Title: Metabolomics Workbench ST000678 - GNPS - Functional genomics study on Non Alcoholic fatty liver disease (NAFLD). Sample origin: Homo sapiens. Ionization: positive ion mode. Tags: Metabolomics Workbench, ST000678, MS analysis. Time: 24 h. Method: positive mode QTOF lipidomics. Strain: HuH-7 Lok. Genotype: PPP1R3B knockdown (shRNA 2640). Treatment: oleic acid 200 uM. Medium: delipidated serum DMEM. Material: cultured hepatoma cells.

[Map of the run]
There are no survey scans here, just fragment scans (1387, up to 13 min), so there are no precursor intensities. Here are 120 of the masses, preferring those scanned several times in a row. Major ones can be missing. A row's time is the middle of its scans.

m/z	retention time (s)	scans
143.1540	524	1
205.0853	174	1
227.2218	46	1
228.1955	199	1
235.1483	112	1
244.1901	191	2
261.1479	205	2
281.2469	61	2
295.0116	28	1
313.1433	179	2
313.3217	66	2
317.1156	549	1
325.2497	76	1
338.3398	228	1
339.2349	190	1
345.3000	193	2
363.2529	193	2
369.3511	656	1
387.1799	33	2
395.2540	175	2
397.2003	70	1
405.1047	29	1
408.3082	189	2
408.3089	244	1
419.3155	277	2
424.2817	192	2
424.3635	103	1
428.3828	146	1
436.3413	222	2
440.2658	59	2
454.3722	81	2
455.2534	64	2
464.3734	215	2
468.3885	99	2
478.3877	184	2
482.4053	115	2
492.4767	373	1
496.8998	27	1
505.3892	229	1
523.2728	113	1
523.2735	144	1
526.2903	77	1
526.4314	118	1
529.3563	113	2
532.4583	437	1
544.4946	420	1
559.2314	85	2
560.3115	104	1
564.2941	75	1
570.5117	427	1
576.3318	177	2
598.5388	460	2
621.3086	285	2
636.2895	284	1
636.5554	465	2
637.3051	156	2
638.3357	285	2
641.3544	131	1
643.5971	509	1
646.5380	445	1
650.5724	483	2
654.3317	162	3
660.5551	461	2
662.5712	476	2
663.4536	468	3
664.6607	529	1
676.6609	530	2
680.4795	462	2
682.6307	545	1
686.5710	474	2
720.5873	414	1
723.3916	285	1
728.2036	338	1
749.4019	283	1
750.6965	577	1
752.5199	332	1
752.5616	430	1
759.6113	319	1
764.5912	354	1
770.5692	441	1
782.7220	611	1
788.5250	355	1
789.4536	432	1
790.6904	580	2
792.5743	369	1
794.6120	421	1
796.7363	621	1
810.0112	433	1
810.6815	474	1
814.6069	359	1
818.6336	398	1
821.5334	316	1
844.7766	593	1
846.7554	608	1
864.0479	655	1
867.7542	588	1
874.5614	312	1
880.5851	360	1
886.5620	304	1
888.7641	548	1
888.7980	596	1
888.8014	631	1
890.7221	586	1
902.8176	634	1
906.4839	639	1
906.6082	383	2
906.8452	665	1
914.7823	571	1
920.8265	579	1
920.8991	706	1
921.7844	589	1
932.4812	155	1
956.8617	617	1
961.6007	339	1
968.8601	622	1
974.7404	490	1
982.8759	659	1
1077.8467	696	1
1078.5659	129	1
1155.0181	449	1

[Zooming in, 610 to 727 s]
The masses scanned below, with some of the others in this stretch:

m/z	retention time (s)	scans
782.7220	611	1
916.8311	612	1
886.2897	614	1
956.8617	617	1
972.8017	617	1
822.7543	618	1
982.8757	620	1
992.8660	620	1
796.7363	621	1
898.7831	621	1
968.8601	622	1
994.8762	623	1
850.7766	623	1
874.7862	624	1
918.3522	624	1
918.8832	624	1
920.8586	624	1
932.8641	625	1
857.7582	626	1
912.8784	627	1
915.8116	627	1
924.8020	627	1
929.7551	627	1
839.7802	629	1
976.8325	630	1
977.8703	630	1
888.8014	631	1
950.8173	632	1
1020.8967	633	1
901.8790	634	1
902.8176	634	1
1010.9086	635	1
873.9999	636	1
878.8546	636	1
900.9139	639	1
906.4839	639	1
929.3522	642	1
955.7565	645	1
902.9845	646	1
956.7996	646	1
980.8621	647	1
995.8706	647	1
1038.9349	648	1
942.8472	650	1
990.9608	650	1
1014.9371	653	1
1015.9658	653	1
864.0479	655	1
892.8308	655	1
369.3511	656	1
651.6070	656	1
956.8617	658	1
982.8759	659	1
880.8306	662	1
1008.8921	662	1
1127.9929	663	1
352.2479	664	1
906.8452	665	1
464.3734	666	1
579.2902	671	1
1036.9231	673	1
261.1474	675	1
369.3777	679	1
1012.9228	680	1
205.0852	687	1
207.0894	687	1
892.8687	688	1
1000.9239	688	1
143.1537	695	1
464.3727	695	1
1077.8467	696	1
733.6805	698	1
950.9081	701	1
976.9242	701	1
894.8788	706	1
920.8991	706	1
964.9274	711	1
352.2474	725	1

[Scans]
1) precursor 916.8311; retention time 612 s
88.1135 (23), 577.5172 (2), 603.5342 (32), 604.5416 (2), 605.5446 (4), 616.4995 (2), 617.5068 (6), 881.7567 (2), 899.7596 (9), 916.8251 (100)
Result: Ion formula C58H110NO6+; adduct and structure open. A better scan would help confirm this.

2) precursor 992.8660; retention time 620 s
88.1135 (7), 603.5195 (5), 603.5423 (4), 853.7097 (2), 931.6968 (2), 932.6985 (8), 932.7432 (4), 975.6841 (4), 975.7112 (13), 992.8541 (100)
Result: Best ion formula, uncertain: C64H114NO6+.

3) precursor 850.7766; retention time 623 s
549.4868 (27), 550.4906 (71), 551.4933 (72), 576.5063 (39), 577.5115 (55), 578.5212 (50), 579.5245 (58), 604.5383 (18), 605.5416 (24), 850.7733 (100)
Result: Ion formula C53H102NO6+; adduct and structure open. The selected precursor is its M+2 isotope peak.

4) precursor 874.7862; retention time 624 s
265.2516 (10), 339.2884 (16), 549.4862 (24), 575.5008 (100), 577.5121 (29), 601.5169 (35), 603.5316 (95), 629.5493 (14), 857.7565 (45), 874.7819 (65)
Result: [M+NH4]+ of TG 52:3, C55H100O6 (rule-based lipid annotation). Sum composition; the individual chains are not resolved.
Assigned peaks: 265.2516 C18H33O+; 339.2884 C21H39O3+; 549.4862 C35H65O4+; 575.5008 C37H67O4+; 601.5169 C39H69O4+; 603.5316 C39H71O4+; 629.5493 C41H73O4+; 857.7565 C55H101O6+ (NH3 lost); 874.7819 C55H104NO6+ (precursor)

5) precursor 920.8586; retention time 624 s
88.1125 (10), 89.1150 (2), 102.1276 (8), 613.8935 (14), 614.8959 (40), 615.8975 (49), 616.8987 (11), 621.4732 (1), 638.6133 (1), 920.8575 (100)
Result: By mass alone: 102.1276 C6H16N+, 88.1125 C5H14N+.

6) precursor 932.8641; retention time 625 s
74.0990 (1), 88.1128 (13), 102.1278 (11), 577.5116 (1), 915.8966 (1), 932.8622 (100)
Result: Best ion formula, uncertain: C59H114NO6+. Estimated probability 0.80.

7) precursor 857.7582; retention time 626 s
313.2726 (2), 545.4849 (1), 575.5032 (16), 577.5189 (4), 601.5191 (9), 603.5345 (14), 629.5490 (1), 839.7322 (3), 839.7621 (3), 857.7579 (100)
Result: Appears at about the same time as scan 4, and the two masses fit one molecule, C55H100O6, as [M+NH4]+ there and [M+H]+ here. The ion is then C55H101O6+.
Assigned peaks: 313.2726 C19H37O3+; 575.5032 C37H67O4+; 577.5189 C37H69O4+; 601.5191 C39H69O4+; 603.5345 C39H71O4+; 629.5490 C41H73O4+; 857.7579 C55H101O6+ (precursor)

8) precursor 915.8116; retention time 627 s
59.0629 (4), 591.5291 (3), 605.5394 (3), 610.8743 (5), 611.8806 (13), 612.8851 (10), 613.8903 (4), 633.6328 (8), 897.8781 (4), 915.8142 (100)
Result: Ion formula C57H107N2O6+; adduct and structure open. This ion alone may not settle the call.

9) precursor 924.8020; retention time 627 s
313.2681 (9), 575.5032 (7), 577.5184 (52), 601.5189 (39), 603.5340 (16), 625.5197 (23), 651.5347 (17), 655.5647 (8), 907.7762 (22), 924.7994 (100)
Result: Lipid: TG 56:6 (C59H102O6, [M+NH4]+). Only the total of carbons and double bonds is known.
Assigned peaks: 575.5032 C37H67O4+; 577.5184 C37H69O4+; 601.5189 C39H69O4+; 603.5340 C39H71O4+; 625.5197 C41H69O4+; 651.5347 C43H71O4+; 655.5647 C43H75O4+; 907.7762 C59H103O6+ (NH3 lost); 924.7994 C59H106NO6+ (precursor)

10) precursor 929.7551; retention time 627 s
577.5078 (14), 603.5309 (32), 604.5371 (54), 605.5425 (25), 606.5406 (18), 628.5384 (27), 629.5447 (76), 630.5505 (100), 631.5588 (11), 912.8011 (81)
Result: Appears at about the same time as scan 9, and the two masses fit one molecule, C59H102O6, as [M+NH4]+ there and [M+Na]+ here. That would make the ion C59H102NaO6+.

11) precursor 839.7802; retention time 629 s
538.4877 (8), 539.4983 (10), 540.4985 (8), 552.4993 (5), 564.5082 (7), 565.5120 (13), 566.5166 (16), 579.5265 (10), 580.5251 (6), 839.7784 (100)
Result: Best ion formula, uncertain: C51H103N2O6+. This ion alone may not settle the call.

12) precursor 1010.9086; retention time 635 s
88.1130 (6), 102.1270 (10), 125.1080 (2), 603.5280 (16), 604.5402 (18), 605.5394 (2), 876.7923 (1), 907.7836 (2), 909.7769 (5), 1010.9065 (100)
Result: Best ion formula, uncertain: C65H120NO6+. Estimated probability 0.80.
Assigned peaks: 604.5402 C39H72O4+•; 605.5394 C38H71NO4+•; 1010.9065 C65H120NO6+ (precursor)

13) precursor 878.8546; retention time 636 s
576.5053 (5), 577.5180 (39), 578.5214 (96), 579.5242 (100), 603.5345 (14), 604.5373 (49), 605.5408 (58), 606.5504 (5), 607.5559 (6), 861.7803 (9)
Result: Best ion formula, uncertain: C56H112NO5+.

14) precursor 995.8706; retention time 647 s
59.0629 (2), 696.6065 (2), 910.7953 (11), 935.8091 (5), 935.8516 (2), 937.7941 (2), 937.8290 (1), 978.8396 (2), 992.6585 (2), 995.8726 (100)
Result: Best ion formula, uncertain: C63H115N2O6+. This ion alone may not settle the call. Estimated probability 0.66.
Assigned peaks: 696.6065 C46H80O4+•; 910.7953 C62H104NO3+; 935.8091 C61H107O6+ (C2H8N2 lost); 935.8516 C61H111N2O4+ (C2H4O2 lost); 937.7941 C59H105N2O6+ (C4H10 lost); 937.8290 C60H109N2O5+ (C3H6O lost); 995.8726 C63H115N2O6+ (precursor)

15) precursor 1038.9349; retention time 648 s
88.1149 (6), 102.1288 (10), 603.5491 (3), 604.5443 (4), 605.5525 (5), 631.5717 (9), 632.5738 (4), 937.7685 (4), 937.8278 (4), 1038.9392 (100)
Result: Best ion formula, uncertain: C67H124NO6+. A better scan would help confirm this.

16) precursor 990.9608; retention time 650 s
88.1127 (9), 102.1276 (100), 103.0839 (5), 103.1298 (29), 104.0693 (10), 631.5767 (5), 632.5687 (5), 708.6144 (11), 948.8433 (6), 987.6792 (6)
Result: By mass alone: 102.1276 C6H16N+, 88.1127 C5H14N+.

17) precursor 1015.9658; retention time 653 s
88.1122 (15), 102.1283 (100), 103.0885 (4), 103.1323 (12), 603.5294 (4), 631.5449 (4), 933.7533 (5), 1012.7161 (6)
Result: By mass alone: 102.1283 C6H16N+, 88.1122 C5H14N+.

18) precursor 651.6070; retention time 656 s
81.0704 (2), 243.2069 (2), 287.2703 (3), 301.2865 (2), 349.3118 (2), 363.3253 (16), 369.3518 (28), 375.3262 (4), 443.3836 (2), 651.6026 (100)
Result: Probably CE 18:1, C45H78O2, as [M+H]+. A better scan would help confirm this. Estimated probability 0.84.
Assigned peaks: 81.0704 C6H9+; 349.3118 C23H41O2+; 363.3253 C24H43O2+; 369.3518 C27H45+; 375.3262 C25H43O2+; 651.6026 C45H79O2+ (precursor)

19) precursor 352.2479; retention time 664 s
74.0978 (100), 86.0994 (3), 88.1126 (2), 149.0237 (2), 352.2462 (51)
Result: Ion formula C20H34NO4+; adduct and structure open. A better scan would help confirm this.

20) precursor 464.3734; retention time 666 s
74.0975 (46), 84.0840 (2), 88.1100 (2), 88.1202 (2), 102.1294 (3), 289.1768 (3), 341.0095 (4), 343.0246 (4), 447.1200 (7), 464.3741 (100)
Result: Best ion formula, uncertain: C28H50NO4+. A better scan would help confirm this.

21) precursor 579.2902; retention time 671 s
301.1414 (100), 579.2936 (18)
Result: Ion formula C32H44NaO8+; adduct and structure open. A better scan would help confirm this. Estimated probability 0.90.

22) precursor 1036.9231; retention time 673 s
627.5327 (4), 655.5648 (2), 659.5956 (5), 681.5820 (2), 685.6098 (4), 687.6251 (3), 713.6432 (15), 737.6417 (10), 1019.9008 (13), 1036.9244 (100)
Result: Best ion formula, uncertain: C67H122NO6+.
Assigned peaks: 627.5327 C41H71O4+; 655.5648 C43H75O4+; 659.5956 C43H79O4+; 681.5820 C45H77O4+; 685.6098 C45H81O4+; 687.6251 C45H83O4+; 713.6432 C47H85O4+; 737.6417 C49H85O4+; 1019.9008 C67H119O6+ (NH3 lost); 1036.9244 C67H122NO6+ (precursor)

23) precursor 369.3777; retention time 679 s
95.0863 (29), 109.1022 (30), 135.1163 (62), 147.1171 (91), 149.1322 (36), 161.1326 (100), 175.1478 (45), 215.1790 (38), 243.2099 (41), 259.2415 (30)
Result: By mass alone: 161.1326 C12H17+, 149.1322 C11H17+, 147.1171 C11H15+, 135.1163 C10H15+, 95.0863 C7H11+.

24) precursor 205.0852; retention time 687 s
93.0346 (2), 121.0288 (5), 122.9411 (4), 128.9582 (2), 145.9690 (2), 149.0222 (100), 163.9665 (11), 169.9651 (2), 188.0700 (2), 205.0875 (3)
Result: Likely Monobutyl phthalate, CCCCOC(=O)c1ccccc1C(=O)O or a close isomer (C12H14O4, [M+H-H2O]+). Estimated probability 0.83. Class: Benzene and substituted derivatives.
Assigned peaks: 121.0288 C7H5O2+ (C5H8O lost); 149.0222 C8H5O3+ (C4H8 lost); 205.0875 C12H13O3+ (precursor)
Chance of each structure for C12H14O4 [M+H-H2O]+: 40% Monobutyl phthalate, CCCCOC(=O)c1ccccc1C(=O)O; 60% not listed

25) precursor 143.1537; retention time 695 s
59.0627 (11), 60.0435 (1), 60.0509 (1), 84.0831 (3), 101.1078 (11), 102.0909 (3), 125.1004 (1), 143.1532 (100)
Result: C8H19N2+; most likely C8H18N2 as [M+H]+. No structure assigned.

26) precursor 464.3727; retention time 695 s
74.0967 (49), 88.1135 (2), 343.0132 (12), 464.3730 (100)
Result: Best ion formula, uncertain: C28H50NO4+. Estimated probability 0.75.
Assigned peaks: 74.0967 C4H12N+; 464.3730 C28H50NO4+ (precursor)

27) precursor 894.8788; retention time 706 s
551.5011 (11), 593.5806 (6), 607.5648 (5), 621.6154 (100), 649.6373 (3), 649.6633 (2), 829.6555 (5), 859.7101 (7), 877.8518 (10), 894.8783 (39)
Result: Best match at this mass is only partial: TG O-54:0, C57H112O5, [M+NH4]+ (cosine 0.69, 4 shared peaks).

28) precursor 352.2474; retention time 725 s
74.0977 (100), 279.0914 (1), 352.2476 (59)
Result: Ion formula C20H34NO4+; adduct and structure open. A better scan would help confirm this.

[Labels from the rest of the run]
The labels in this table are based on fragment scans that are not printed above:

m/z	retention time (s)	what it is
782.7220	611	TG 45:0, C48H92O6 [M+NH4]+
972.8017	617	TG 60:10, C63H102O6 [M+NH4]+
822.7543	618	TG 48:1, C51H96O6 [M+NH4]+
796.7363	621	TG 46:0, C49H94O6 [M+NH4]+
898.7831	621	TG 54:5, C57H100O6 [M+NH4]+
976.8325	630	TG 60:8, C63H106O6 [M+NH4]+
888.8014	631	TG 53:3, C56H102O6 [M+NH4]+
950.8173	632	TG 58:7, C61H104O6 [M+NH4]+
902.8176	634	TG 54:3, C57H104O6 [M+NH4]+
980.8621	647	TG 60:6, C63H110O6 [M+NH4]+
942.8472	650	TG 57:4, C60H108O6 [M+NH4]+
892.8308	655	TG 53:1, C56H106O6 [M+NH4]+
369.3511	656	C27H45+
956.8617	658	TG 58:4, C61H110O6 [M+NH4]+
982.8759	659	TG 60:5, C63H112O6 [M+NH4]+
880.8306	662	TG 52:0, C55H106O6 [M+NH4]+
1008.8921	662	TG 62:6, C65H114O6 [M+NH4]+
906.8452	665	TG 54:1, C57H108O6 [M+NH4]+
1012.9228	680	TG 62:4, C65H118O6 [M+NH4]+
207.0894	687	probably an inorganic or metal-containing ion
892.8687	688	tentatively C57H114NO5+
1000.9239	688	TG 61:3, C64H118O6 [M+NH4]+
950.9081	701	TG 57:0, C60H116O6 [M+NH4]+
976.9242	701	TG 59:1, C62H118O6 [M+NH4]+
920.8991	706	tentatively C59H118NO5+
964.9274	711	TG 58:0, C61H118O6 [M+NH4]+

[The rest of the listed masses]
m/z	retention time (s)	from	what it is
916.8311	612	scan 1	probably C58H110NO6+
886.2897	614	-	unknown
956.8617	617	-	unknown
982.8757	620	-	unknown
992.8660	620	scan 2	tentatively C64H114NO6+
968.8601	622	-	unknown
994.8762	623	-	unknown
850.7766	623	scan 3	perhaps an isotope peak of C53H102NO6+
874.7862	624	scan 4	TG 52:3, C55H100O6 [M+NH4]+
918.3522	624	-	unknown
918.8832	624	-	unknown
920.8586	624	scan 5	unknown
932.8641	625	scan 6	tentatively C59H114NO6+
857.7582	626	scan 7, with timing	probably [M+H]+ of the molecule that gives 874.7862 (TG 52:3)
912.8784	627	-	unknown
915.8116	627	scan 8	probably C57H107N2O6+
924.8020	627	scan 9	TG 56:6, C59H102O6 [M+NH4]+
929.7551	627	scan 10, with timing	probably [M+Na]+ of the molecule that gives 924.8020 (TG 56:6)
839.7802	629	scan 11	tentatively C51H103N2O6+
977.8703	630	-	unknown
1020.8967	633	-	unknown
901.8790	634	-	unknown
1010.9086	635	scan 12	tentatively C65H120NO6+
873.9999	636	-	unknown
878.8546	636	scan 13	tentatively C56H112NO5+
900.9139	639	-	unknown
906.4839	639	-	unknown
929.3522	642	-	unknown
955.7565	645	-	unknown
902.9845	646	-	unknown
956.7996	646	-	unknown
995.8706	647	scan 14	tentatively C63H115N2O6+
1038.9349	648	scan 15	tentatively C67H124NO6+
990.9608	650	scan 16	unknown
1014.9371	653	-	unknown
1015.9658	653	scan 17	unknown
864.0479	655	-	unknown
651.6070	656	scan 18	likely CE 18:1, C45H78O2 [M+H]+
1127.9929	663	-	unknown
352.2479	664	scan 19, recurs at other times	probably C20H34NO4+ (perhaps background, or a peak's tail)
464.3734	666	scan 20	tentatively C28H50NO4+
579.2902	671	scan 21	probably C32H44NaO8+
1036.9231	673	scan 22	tentatively C67H122NO6+
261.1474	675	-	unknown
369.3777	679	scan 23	unknown
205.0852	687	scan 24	likely Monobutyl phthalate or an isomer, C12H14O4 [M+H-H2O]+, usually a lab contaminant
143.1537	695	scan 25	probably C8H18N2 [M+H]+
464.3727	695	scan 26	tentatively C28H50NO4+
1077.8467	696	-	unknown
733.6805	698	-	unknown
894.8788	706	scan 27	unknown
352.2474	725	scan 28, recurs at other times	probably C20H34NO4+ (perhaps background, or a peak's tail)

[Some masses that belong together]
- At 624 s, 2 masses probably come from one molecule, TG 52:3 (C55H100O6): 874.7862 [M+NH4]+ and 857.7582 [M+H]+.
- At 627 s, 2 masses probably come from one molecule, TG 56:6 (C59H102O6): 924.8020 [M+NH4]+ and 929.7551 [M+Na]+.